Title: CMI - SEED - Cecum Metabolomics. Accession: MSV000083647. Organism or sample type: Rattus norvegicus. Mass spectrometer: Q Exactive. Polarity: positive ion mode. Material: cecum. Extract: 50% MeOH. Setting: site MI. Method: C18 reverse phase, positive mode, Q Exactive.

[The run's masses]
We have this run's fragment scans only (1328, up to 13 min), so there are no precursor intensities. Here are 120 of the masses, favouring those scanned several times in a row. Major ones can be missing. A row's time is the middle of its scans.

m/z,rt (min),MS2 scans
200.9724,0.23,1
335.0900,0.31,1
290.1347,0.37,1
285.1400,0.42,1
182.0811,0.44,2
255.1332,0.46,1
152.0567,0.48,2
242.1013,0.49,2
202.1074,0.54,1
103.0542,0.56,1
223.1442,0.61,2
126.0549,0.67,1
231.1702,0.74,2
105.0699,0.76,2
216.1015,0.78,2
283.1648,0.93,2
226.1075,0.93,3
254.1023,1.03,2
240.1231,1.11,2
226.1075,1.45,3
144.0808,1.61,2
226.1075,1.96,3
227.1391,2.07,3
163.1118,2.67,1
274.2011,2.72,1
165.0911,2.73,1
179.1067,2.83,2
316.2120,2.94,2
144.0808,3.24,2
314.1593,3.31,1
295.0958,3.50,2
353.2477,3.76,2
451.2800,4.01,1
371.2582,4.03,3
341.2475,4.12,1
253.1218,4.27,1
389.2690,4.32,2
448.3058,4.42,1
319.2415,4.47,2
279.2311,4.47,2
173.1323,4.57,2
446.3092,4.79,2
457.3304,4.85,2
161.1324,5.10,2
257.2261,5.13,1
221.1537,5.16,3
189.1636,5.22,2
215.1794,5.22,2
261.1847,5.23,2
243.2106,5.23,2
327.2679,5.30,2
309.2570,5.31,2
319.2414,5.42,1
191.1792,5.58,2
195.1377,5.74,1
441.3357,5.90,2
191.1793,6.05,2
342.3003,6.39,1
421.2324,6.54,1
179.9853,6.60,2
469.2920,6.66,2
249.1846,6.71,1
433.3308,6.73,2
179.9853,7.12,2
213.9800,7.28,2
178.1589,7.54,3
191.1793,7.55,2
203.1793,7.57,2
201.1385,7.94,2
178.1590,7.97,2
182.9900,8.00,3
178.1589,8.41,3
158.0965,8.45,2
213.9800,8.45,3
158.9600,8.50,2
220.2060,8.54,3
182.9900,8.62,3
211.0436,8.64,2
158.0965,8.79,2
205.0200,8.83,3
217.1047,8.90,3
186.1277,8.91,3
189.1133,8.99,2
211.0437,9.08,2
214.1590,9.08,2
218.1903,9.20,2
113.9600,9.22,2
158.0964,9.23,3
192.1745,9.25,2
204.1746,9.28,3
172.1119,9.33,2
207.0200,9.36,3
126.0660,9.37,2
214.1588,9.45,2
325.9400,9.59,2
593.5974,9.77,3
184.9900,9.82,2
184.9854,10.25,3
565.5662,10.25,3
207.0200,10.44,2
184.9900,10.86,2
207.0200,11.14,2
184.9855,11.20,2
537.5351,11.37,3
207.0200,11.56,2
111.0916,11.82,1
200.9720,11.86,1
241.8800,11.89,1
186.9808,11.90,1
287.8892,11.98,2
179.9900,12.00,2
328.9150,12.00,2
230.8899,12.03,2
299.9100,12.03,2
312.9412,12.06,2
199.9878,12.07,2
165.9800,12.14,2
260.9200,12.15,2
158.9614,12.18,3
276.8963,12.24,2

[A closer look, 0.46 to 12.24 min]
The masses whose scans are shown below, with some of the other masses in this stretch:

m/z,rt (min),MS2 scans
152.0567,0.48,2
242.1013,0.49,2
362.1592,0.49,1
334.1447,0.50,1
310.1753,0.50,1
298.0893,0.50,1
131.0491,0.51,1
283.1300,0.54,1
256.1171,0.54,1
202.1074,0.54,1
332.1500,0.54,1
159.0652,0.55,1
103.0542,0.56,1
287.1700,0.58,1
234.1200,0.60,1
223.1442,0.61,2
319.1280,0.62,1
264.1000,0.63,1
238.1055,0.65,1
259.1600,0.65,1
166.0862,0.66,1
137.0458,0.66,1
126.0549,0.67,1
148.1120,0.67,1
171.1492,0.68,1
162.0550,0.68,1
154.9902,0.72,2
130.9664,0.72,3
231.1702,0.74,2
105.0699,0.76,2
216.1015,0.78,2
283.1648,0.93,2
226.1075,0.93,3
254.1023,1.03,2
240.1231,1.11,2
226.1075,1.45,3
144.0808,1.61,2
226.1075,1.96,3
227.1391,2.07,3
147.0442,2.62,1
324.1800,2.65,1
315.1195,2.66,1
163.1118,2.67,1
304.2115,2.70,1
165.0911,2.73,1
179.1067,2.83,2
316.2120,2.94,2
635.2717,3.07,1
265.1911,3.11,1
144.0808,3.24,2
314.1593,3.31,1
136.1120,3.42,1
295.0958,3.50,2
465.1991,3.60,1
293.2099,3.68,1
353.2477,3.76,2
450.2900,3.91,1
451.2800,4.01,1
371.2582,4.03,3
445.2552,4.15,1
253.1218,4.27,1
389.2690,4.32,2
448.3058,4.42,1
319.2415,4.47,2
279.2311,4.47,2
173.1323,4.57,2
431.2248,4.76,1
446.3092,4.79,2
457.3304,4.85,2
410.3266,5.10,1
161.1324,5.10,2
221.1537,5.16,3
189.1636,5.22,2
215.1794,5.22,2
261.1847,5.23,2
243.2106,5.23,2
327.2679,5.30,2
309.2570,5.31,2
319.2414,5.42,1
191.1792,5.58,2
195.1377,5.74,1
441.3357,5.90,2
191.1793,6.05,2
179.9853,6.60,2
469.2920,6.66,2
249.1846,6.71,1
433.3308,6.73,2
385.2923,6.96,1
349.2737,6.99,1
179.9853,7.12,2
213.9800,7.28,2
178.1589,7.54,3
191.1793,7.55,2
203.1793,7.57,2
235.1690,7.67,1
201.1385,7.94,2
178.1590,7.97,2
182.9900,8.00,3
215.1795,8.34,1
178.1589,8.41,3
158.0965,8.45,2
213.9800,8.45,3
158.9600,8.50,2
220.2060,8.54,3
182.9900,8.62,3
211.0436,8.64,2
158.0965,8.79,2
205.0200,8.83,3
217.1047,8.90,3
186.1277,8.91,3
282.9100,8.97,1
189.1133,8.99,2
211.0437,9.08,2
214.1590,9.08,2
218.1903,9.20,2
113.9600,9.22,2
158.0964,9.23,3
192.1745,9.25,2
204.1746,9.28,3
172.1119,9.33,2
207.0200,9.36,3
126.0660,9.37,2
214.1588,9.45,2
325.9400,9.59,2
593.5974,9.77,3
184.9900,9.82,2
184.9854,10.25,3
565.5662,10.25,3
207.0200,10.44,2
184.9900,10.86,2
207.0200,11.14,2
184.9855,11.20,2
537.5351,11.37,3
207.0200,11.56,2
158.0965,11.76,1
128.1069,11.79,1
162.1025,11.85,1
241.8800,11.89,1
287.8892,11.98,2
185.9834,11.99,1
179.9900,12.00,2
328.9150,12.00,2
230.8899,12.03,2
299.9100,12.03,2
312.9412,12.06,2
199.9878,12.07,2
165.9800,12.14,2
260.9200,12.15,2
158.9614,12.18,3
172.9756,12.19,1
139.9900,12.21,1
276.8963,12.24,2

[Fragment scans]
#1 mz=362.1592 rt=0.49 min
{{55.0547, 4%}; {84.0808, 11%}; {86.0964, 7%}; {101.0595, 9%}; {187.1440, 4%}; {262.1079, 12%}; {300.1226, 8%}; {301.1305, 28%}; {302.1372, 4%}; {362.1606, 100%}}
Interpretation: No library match. Formula candidates: C19H24NO6+, score 0.88. Assuming C19H24NO6+: assigned product ions: 300.1226 C17H18NO4+, 262.1079 C14H16NO4+, 101.0595 C5H9O2+, 55.0547 C4H7+. Losses from the precursor: C2H4O2 to 302.1372.

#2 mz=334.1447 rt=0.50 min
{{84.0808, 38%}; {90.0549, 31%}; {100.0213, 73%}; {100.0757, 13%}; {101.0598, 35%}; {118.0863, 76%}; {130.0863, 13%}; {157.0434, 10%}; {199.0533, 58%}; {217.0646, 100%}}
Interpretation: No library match. No confident formula. Low-mass fragments fit 130.0863 C6H12NO2+, 118.0863 C5H12NO2+, 101.0598 C5H9O2+, 100.0757 C5H10NO+, 90.0549 C3H8NO2+, 84.0808 C5H10N+.

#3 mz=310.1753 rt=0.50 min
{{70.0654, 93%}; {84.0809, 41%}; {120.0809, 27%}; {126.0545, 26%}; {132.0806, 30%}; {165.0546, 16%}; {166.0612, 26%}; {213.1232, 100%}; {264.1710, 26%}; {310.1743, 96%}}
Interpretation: Likely Pro-Pro-Pro, O=C(O)C1CCCN1C(=O)C1CCCN1C(=O)C1CCCN1 or a close isomer (C15H23N3O4, [M+H]+).
Peak formulas, by exact mass:
- 310.1743: C15H24N3O4+ (precursor)
- 264.1710: C14H22N3O2+ (CH2O2 lost)
- 213.1232: C10H17N2O3+ (C5H7NO lost)
- 166.0612: C7H8N3O2+
- 165.0546: C9H9O3+
- 132.0806: C9H10N+
- 126.0545: C6H8NO2+
- 120.0809: C8H10N+
- 84.0809: C5H10N+
- 70.0654: C4H8N+

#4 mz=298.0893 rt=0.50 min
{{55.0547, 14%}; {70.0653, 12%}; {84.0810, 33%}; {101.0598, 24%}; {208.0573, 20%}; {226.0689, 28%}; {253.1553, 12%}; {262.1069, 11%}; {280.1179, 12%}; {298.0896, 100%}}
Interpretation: Ion C11H17NNaO7+, likely [M+Na]+ of C11H17NO7; structure open. This scan alone may not settle the call.
Structure candidates for C11H17NO7 [M+Na]+, most likely first:
- CC(O)=NC1C2OCC(O2)C(O)C1OC(C)C(=O)O 43%
- CC(=O)NC1C2COC(O2)C(O)C1OC(C)C(=O)O 4%
- other 53%
Peak formulas, by exact mass:
- 298.0896: C11H17NNaO7+ (precursor)
- 226.0689: C8H13NNaO5+ (C3H4O2 lost)
- 208.0573: C8H11NNaO4+ (C3H6O3 lost)
- 101.0598: C5H9O2+
- 84.0810: C5H10N+
- 70.0653: C4H8N+
- 55.0547: C4H7+

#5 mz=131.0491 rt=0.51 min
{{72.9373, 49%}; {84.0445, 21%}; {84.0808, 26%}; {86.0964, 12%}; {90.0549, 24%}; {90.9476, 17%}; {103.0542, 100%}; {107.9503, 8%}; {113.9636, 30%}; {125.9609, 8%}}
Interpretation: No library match. No confident formula. Losses from the precursor: CO to 103.0542. Low-mass fragments fit 103.0542 C8H7+, 84.0808 C5H10N+.

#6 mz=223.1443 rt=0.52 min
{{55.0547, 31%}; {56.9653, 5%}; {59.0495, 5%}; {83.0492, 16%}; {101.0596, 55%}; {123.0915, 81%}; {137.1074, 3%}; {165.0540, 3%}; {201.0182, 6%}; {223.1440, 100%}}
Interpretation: Tentative composition C12H19N2O2+.
Peak formulas, by exact mass:
- 223.1440: C12H19N2O2+ (precursor)
- 123.0915: C7H11N2+
- 101.0596: C5H9O2+
- 83.0492: C5H7O+
- 59.0495: C3H7O+
- 55.0547: C4H7+

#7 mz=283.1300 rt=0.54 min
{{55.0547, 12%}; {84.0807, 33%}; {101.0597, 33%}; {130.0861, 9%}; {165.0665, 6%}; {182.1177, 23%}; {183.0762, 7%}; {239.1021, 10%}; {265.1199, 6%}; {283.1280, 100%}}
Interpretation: Tentative composition C13H19N2O5+.
Peak formulas, by exact mass:
- 283.1280: C13H19N2O5+ (precursor)
- 239.1021: C11H15N2O4+ (C2H4O lost)
- 183.0762: C8H11N2O3+
- 182.1177: C10H16NO2+
- 165.0665: C8H9N2O2+
- 130.0861: C6H12NO2+
- 101.0597: C5H9O2+
- 84.0807: C5H10N+
- 55.0547: C4H7+

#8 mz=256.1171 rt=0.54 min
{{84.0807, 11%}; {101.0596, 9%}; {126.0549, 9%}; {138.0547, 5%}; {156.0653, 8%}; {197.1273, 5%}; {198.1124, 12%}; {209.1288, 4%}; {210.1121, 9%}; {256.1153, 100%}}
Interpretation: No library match. Formula candidates: C12H18NO5+, score 0.51. If right, neutral C12H17NO5, [M+H]+. Assuming C12H18NO5+: assigned ions: 210.1121 C11H16NO3+, 198.1124 C10H16NO3+, 156.0653 C7H10NO3+, 138.0547 C7H8NO2+, 126.0549 C6H8NO2+, 101.0596 C5H9O2+, 84.0807 C5H10N+. Losses from the precursor: CH2O2 to 210.1121.

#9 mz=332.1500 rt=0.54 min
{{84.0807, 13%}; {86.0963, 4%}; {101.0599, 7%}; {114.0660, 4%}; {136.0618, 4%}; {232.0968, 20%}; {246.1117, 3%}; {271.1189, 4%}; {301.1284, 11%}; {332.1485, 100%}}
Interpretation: Composition C18H22NO5+; not identified further. This scan alone may not settle the call.
Peak formulas, by exact mass:
- 332.1485: C18H22NO5+ (precursor)
- 246.1117: C14H16NO3+ (C4H6O2 lost)
- 232.0968: C13H14NO3+
- 101.0599: C5H9O2+
- 86.0963: C5H12N+
- 84.0807: C5H10N+

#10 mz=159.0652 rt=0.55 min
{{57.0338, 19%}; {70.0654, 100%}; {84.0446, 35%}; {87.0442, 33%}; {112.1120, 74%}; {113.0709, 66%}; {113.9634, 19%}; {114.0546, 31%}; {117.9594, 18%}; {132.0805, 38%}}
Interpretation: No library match. No confident formula. Low-mass fragments fit 114.0546 C5H8NO2+, 113.0709 C5H9N2O+, 87.0442 C4H7O2+, 84.0446 C4H6NO+, 57.0338 C3H5O+.

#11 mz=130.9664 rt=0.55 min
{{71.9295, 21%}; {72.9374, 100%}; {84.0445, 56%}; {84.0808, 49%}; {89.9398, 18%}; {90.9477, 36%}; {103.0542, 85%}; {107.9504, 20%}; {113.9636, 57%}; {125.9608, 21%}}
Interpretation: Reads as iron adduct ion (FeC2H5NO2+).

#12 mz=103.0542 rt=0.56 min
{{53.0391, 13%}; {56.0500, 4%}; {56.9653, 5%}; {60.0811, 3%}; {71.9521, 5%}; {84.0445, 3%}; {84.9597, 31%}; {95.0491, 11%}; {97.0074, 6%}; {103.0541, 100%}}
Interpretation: Composition C8H7+; not identified further. This scan alone may not settle the call.

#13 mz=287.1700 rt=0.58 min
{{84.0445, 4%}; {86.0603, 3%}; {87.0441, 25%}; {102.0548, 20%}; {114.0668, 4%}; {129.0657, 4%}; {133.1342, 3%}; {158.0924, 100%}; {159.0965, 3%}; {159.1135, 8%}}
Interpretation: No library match. No confident formula. Low-mass fragments fit 158.0924 C6H12N3O2+, 102.0548 C4H8NO2+, 87.0441 C4H7O2+.

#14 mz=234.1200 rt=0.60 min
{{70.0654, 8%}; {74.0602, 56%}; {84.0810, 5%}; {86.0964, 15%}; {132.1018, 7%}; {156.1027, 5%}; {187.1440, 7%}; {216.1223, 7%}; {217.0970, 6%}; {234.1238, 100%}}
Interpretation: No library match. No confident formula. Low-mass fragments fit 132.1018 C6H14NO2+, 86.0964 C5H12N+, 84.0810 C5H10N+, 74.0602 C3H8NO+, 70.0654 C4H8N+.

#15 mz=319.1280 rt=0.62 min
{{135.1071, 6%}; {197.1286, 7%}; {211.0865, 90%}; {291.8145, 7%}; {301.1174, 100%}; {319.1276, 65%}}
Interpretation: Ion C16H19N2O5+, likely [M+H]+ of C16H18N2O5; structure open. This scan alone may not settle the call.
Structure candidates for C16H18N2O5 [M+H]+, most likely first:
- 1-(9H-pyrido[3,4-b]indol-1-yl)pentane-1,2,3,4,5-pentol, OCC(O)C(O)C(O)C(O)c1nccc2c1[nH]c1ccccc12 (in silico) 8%
- OCc1cc2c([nH]c3ccccc32)c(C(O)C(O)C(O)CO)n1 4%
- 1-(1H-perimidin-2-yl)pentane-1,2,3,4,5-pentol, OCC(O)C(O)C(O)C(O)C1=Nc2cccc3cccc(c23)N1 3%
- other 85%
Peak formulas, by exact mass:
- 319.1276: C16H19N2O5+ (precursor)
- 301.1174: C16H17N2O4+ (H2O lost)
- 211.0865: C13H11N2O+

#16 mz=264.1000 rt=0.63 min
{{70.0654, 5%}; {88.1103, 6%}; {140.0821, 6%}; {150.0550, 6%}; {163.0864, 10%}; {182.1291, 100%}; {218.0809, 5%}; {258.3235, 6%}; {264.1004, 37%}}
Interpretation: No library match. Formula candidates: C9H18N3O4S+, score 0.08. Low-mass fragments fit 140.0821 C6H10N3O+.

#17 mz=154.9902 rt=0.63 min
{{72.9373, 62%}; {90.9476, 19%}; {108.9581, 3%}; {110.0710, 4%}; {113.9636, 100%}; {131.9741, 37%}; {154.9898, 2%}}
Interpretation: Likely inorganic or metal-containing ion.

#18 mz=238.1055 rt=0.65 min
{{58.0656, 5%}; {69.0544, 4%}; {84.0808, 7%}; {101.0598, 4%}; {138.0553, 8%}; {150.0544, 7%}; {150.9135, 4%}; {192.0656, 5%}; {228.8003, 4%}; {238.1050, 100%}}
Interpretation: Tentative composition C10H17NNaO4+. This ion alone may not settle the call.
Peak formulas, by exact mass:
- 238.1050: C10H17NNaO4+ (precursor)
- 150.0544: C8H8NO2+
- 138.0553: C7H8NO2+
- 101.0598: C5H9O2+
- 84.0808: C5H10N+
- 58.0656: C3H8N+

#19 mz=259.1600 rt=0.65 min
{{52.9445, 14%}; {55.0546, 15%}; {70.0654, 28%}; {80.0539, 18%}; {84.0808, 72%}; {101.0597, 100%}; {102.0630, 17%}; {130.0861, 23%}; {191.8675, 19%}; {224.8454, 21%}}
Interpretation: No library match. No confident formula. Low-mass fragments fit 84.0808 C5H10N+, 70.0654 C4H8N+, 55.0546 C4H7+.

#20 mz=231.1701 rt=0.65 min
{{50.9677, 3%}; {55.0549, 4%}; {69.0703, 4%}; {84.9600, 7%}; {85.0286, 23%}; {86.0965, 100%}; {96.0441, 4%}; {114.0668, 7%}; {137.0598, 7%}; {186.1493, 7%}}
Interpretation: Tentative composition C11H23N2O3+.
Structure candidates for C11H22N2O3 [M+H]+, most likely first:
- Leucylvaline, CC(C)CC(N)C(=O)NC(C(=O)O)C(C)C 9%
- H-Ile-Val-OH, CCC(C)C(N)C(=O)NC(C(=O)O)C(C)C 9%
- other 82%
Peak formulas, by exact mass:
- 186.1493: C10H20NO2+ (CH3NO lost)
- 86.0965: C5H12N+
- 85.0286: C4H5O2+

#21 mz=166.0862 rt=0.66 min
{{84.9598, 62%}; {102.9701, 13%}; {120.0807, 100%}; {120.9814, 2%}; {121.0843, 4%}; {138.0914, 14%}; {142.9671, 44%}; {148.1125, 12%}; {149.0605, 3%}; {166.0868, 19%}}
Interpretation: [M+H]+ of C9H11NO2, probably Phenylalanine, NC(Cc1ccccc1)C(=O)O.

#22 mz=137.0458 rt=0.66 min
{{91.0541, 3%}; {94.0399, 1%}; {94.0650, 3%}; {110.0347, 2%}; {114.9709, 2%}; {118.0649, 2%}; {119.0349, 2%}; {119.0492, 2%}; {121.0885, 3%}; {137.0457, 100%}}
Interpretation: Composition C5H5N4O+; not identified further.

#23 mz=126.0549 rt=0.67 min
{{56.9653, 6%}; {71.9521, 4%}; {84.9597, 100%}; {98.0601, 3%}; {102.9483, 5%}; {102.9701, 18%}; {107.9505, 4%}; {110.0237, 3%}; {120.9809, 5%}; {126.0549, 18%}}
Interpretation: Composition C6H8NO2+; not identified further. This scan alone may not settle the call. Some main peaks are unassigned, so the spectrum may be mixed.

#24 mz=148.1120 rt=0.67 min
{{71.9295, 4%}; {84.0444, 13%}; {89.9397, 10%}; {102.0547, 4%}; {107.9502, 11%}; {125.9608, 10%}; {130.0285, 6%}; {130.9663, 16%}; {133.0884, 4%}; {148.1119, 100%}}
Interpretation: Tentative composition C10H14N+. This ion alone may not settle the call.

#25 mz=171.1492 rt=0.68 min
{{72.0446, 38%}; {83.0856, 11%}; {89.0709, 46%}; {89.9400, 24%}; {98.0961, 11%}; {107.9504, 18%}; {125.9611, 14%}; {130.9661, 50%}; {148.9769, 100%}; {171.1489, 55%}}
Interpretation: Tentative composition C9H19N2O+. Some main peaks are unassigned, so the spectrum may be mixed.

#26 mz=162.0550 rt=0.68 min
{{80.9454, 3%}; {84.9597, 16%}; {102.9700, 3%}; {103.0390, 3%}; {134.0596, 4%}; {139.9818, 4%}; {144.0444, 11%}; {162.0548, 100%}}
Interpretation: Composition C9H8NO2+; not identified further.

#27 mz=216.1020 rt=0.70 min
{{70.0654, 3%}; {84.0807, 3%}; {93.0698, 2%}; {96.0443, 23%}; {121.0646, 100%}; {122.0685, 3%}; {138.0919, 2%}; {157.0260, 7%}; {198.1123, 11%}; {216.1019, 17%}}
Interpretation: Ion C13H14NO2+, likely [M+H]+ of C13H13NO2; structure open.
Peak formulas, by exact mass:
- 216.1019: C13H14NO2+ (precursor)
- 121.0646: C8H9O+ (C5H5NO lost)
- 96.0443: C5H6NO+

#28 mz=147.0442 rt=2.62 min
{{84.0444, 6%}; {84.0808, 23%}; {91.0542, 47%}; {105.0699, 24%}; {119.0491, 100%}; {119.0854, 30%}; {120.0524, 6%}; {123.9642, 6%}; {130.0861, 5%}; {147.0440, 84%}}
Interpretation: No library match. No confident formula. Losses from the precursor: CO to 119.0491. Low-mass fragments fit 91.0542 C7H7+, 84.0808 C5H10N+, 84.0444 C4H6NO+.

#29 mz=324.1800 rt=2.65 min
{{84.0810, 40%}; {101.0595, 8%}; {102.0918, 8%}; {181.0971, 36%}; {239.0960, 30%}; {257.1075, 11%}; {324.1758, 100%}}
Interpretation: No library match. No confident formula. Low-mass fragments fit 102.0918 C5H12NO+, 101.0595 C5H9O2+, 84.0810 C5H10N+.

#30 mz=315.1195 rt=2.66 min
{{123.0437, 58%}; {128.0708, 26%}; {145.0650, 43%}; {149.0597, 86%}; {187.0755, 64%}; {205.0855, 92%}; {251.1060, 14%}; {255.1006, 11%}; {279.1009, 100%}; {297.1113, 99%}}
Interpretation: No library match. No confident formula. Low-mass fragments fit 128.0708 C6H10NO2+, 123.0437 C7H7O2+.

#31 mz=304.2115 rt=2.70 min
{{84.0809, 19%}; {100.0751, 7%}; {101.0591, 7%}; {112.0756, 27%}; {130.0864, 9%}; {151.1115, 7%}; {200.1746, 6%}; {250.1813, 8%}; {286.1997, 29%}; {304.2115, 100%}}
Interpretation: Ion C15H30NO5+, likely [M+H]+ of C15H29NO5; structure open.
Peak formulas, by exact mass:
- 304.2115: C15H30NO5+ (precursor)
- 151.1115: C10H15O+
- 130.0864: C6H12NO2+
- 112.0756: C6H10NO+
- 101.0591: C5H9O2+
- 100.0751: C5H10NO+
- 84.0809: C5H10N+

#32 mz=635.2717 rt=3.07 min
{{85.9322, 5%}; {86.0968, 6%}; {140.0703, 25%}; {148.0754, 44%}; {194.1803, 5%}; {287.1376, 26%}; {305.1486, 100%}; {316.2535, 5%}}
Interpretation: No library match. No confident formula. Low-mass fragments fit 140.0703 C7H10NO2+, 86.0968 C5H12N+.

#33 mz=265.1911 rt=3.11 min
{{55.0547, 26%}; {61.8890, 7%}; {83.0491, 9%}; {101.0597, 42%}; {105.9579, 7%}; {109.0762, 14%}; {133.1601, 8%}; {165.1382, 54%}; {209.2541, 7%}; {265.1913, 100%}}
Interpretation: Tentative composition C15H25N2O2+.
Peak formulas, by exact mass:
- 265.1913: C15H25N2O2+ (precursor)
- 165.1382: C10H17N2+
- 109.0762: C6H9N2+
- 101.0597: C5H9O2+
- 83.0491: C5H7O+
- 55.0547: C4H7+

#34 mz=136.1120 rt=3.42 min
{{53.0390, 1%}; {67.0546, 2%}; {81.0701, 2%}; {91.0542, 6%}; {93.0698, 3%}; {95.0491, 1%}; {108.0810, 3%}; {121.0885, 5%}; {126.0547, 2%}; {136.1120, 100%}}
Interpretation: Composition C9H14N+; not identified further. This scan alone may not settle the call.
Peak formulas, by exact mass:
- 136.1120: C9H14N+ (precursor)
- 121.0885: C8H11N+•
- 108.0810: C7H10N+ (C2H4 lost)
- 93.0698: C7H9+ (C2H5N lost)
- 91.0542: C7H7+ (C2H7N lost)
- 81.0701: C6H9+ (C3H5N lost)
- 67.0546: C5H7+ (C4H7N lost)
- 53.0390: C4H5+ (C5H9N lost)

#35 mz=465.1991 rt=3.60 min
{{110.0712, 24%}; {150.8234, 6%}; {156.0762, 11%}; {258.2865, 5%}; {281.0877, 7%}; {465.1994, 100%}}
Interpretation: Composition C24H30N2NaO6+; not identified further. This ion alone may not settle the call.

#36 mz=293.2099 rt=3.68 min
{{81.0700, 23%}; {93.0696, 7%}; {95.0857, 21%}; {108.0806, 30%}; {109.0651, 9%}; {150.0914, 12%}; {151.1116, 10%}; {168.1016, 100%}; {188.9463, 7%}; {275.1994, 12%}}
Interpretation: Composition C18H29O3+; not identified further. Some main peaks are unassigned, so the spectrum may be mixed.

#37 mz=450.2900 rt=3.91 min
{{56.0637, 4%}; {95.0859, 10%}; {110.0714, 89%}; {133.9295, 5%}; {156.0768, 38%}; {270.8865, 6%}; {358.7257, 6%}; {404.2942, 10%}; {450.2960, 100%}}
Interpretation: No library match. No confident formula. Low-mass fragments fit 156.0768 C6H10N3O2+, 110.0714 C5H8N3+, 95.0859 C7H11+.

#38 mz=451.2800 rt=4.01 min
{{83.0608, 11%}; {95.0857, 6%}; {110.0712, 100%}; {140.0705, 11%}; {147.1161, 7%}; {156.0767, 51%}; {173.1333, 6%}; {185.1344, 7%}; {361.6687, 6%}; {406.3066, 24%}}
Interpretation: Tentative composition C27H40NaO4+. This ion alone may not settle the call.

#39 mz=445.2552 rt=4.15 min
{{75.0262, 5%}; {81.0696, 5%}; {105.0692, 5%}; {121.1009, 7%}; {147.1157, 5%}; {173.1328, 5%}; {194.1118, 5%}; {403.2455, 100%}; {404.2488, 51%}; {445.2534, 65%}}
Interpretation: Ion C24H38NaO6+, likely [M+Na]+ of C24H38O6; structure open.
Peak formulas, by exact mass:
- 445.2534: C24H38NaO6+ (precursor)
- 403.2455: C22H36NaO5+ (C2H2O lost)
- 173.1328: C13H17+
- 121.1009: C9H13+
- 105.0692: C8H9+
- 81.0696: C6H9+

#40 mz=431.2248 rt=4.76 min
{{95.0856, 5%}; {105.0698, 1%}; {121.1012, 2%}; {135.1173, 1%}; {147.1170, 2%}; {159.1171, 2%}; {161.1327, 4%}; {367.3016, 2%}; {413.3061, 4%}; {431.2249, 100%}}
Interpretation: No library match. No confident formula. Low-mass fragments fit 161.1327 C12H17+, 159.1171 C12H15+, 147.1170 C11H15+, 135.1173 C10H15+, 121.1012 C9H13+, 105.0698 C8H9+, 95.0856 C7H11+.

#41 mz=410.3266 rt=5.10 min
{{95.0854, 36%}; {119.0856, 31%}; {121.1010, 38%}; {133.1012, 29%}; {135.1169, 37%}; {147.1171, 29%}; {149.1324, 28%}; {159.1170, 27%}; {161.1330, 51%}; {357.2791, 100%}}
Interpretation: Ion C24H44NO4+, likely [M+NH4]+ of C24H40O4; structure open.
Structure candidates for C24H40O4 [M+NH4]+, most likely first:
- Deoxycholic acid, CC(CCC(=O)O)C1CCC2C3CCC4CC(O)CCC4(C)C3CC(O)C12C 26%
- Hyodeoxycholic acid, CC(CCC(=O)O)C1CCC2C3CC(O)C4CC(O)CCC4(C)C3CCC12C 9%
- CC(CCC(=O)O)C1CCC2C3CCC4CC(O)CCC4(C)C3C(O)CC12C 5%
- Avideoxycholic acid, CC(CCC(=O)O)C1C(O)CC2C3CCC4CC(O)CCC4(C)C3CCC21C 4%
- 1beta,3alpha-Dihydroxy-5beta-cholan-24-oic Acid, CC(CCC(=O)O)C1CCC2C3CCC4CC(O)CC(O)C4(C)C3CCC12C 3%
- other 53%
Peak formulas, by exact mass:
- 357.2791: C24H37O2+ (2 H2O + NH3 lost)
- 161.1330: C12H17+
- 159.1170: C12H15+
- 149.1324: C11H17+
- 147.1171: C11H15+
- 135.1169: C10H15+
- 133.1012: C10H13+
- 121.1010: C9H13+
- 119.0856: C9H11+
- 95.0854: C7H11+

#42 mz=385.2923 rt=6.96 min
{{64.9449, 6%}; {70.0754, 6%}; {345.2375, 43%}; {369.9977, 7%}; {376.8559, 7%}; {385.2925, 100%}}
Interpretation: Composition C20H42NaO5+; not identified further. This ion alone may not settle the call.

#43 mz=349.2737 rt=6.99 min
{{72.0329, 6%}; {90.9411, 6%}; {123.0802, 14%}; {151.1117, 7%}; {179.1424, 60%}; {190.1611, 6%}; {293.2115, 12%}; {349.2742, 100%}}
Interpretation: Ion C22H37O3+, likely [M+H]+ of C22H36O3; structure open.
Structure candidates for C22H36O3 [M+H]+, most likely first:
- 12,15-Epoxy-13,14-dimethyleicosa-10,12,14-trienoic acid, CCCCCc1oc(C=CCCCCCCCCC(=O)O)c(C)c1C 14%
- other 86%
Peak formulas, by exact mass:
- 349.2742: C22H37O3+ (precursor)
- 293.2115: C18H29O3+ (C4H8 lost)
- 179.1424: C12H19O+
- 151.1117: C10H15O+
- 123.0802: C8H11O+

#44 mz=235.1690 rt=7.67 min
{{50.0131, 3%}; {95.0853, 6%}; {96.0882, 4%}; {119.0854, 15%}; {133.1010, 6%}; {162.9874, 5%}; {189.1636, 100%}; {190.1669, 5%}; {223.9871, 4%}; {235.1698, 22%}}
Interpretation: Ion C15H23O2+, likely [M+H]+ of C15H22O2; structure open.
Peak formulas, by exact mass:
- 235.1698: C15H23O2+ (precursor)
- 189.1636: C14H21+ (CH2O2 lost)
- 133.1010: C10H13+
- 119.0854: C9H11+
- 95.0853: C7H11+

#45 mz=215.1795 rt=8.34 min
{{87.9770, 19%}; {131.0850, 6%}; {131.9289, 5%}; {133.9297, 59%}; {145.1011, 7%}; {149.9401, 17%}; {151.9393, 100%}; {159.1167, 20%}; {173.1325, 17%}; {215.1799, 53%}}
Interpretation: Composition C16H23+; not identified further. This scan alone may not settle the call. Some main peaks are unassigned, so the spectrum may be mixed.

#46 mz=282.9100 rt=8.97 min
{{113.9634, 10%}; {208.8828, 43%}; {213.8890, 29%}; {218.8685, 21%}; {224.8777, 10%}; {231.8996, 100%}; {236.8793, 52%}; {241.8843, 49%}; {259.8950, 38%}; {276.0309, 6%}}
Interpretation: Likely inorganic or metal-containing ion.

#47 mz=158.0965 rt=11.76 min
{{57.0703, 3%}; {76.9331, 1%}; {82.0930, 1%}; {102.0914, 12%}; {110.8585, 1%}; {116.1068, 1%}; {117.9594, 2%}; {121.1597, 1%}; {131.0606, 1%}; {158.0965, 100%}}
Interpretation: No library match. No confident formula.

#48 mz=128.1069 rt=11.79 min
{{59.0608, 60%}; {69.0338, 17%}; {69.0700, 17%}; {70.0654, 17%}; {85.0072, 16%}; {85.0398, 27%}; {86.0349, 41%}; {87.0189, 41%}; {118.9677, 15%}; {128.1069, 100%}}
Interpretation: Ion C7H14NO+, likely [M+H]+ of C7H13NO; structure open.

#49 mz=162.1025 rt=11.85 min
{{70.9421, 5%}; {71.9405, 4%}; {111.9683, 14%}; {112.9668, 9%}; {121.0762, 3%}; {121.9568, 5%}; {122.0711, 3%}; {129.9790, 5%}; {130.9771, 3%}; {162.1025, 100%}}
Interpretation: Composition C9H12N3+; not identified further. This scan alone may not settle the call.

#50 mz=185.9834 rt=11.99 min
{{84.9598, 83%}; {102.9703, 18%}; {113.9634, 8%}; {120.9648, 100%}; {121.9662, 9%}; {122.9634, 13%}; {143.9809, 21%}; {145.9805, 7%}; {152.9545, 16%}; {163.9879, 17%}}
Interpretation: Likely inorganic or metal-containing ion.

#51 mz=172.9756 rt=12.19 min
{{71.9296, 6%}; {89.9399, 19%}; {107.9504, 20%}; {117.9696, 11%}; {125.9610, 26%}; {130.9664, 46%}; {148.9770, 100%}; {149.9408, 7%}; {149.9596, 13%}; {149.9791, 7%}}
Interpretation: Likely inorganic or metal-containing ion.

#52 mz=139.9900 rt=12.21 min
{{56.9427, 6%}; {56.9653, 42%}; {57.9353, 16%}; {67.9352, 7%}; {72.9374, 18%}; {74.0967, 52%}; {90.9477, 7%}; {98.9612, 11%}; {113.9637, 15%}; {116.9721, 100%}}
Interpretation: Likely inorganic or metal-containing ion.

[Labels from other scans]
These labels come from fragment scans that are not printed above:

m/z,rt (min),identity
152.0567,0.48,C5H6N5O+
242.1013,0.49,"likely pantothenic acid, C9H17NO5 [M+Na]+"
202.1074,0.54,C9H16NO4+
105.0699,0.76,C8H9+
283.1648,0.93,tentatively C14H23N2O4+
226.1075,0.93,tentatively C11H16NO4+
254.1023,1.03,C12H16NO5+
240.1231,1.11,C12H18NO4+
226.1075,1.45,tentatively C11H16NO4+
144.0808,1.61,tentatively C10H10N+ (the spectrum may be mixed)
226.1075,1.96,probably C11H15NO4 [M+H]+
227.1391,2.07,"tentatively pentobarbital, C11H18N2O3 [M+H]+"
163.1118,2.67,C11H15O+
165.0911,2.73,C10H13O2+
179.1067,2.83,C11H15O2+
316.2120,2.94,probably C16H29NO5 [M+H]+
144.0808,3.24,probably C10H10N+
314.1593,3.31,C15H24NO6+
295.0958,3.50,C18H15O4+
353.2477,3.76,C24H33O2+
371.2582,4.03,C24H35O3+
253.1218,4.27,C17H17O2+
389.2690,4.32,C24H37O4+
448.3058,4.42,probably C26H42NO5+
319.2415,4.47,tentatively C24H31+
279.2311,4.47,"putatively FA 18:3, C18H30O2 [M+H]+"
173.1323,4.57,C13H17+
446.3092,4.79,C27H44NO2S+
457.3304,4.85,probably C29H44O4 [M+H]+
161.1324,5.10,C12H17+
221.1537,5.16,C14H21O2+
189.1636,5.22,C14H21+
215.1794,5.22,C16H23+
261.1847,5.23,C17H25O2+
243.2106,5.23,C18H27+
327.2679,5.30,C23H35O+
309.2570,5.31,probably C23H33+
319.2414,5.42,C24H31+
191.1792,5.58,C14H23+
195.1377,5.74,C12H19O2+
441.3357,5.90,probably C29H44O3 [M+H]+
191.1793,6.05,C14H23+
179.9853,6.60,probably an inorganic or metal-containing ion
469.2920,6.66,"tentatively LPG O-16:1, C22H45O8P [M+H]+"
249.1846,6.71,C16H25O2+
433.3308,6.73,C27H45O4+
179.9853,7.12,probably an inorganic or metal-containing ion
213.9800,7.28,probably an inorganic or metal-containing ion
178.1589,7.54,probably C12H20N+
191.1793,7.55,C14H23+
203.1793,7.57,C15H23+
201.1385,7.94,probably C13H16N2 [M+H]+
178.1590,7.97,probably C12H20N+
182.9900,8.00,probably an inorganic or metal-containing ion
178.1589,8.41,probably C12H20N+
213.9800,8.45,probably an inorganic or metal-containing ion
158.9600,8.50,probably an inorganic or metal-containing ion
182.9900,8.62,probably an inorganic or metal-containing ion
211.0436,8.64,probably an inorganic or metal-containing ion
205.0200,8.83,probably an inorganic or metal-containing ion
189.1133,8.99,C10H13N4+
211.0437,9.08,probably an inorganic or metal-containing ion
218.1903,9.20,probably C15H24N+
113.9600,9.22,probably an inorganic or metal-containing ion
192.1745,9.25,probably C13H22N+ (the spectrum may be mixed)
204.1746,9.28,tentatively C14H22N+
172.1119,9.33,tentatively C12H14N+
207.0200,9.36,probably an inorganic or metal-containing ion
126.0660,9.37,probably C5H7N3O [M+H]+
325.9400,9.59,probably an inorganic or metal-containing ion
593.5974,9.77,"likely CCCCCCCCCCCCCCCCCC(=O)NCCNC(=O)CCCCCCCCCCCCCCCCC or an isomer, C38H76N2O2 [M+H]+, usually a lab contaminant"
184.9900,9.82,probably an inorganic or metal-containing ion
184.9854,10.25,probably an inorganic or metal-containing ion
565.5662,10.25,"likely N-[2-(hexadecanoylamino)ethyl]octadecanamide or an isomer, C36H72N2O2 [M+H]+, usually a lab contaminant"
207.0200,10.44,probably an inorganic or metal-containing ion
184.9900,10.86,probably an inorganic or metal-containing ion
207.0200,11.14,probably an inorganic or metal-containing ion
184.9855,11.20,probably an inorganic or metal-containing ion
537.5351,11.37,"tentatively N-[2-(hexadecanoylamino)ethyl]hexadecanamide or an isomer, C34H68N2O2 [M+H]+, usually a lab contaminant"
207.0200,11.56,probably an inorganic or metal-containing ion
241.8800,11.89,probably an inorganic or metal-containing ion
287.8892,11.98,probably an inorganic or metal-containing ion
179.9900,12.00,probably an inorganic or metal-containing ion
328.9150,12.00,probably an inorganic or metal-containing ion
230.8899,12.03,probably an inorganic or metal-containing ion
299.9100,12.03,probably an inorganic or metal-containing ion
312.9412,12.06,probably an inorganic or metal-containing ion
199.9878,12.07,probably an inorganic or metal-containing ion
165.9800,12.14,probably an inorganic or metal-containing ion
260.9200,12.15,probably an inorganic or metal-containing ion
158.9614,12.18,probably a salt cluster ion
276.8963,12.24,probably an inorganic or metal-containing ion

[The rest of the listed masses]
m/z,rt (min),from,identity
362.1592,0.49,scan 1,no label
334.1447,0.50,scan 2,no label
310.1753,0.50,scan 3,"likely Pro-Pro-Pro or an isomer, C15H23N3O4 [M+H]+"
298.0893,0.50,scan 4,probably C11H17NO7 [M+Na]+
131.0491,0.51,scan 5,no label
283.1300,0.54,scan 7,tentatively C13H19N2O5+
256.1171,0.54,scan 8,no label
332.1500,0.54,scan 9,probably C18H22NO5+
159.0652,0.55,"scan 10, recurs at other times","no label (perhaps background, or a peak's tail)"
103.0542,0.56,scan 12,probably C8H7+
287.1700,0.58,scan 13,no label
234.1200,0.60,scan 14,no label
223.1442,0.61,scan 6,tentatively C12H19N2O2+
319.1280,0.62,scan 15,probably C16H18N2O5 [M+H]+
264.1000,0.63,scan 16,no label
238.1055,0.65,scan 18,tentatively C10H17NNaO4+
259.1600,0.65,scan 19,no label
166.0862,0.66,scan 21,"likely Phenylalanine, C9H11NO2 [M+H]+"
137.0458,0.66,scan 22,probably C5H5N4O+
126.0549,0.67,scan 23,probably C6H8NO2+ (the spectrum may be mixed)
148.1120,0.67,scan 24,tentatively C10H14N+
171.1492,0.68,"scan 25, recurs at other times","tentatively C9H19N2O+ (the spectrum may be mixed) (perhaps background, or a peak's tail)"
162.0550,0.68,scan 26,probably C9H8NO2+
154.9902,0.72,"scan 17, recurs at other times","probably an inorganic or metal-containing ion (perhaps background, or a peak's tail)"
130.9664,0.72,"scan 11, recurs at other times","probably an iron adduct ion (perhaps background, or a peak's tail)"
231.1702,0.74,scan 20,tentatively C11H23N2O3+
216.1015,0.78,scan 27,probably C13H13NO2 [M+H]+
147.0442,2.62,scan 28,no label
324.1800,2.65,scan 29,no label
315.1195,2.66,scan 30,no label
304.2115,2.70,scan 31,probably C15H29NO5 [M+H]+
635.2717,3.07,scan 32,no label
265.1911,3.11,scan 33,tentatively C15H25N2O2+
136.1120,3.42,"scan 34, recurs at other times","probably C9H14N+ (perhaps background, or a peak's tail)"
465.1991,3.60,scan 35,probably C24H30N2NaO6+
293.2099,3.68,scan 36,probably C18H29O3+ (the spectrum may be mixed)
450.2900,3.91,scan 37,no label
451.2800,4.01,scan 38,tentatively C27H40NaO4+
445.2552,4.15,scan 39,probably C24H38O6 [M+Na]+
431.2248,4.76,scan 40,no label
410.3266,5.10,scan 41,probably C24H40O4 [M+NH4]+
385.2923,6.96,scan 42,probably C20H42NaO5+
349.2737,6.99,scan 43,probably C22H36O3 [M+H]+
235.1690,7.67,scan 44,probably C15H22O2 [M+H]+
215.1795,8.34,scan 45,probably C16H23+ (the spectrum may be mixed)
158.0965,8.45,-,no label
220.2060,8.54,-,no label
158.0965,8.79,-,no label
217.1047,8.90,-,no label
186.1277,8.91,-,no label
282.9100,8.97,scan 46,probably an inorganic or metal-containing ion
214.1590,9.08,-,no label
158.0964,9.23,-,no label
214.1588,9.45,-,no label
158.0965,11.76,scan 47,no label
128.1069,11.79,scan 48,probably C7H13NO [M+H]+
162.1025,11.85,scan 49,probably C9H12N3+
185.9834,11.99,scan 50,probably an inorganic or metal-containing ion
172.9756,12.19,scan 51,probably an inorganic or metal-containing ion
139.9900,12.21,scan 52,probably an inorganic or metal-containing ion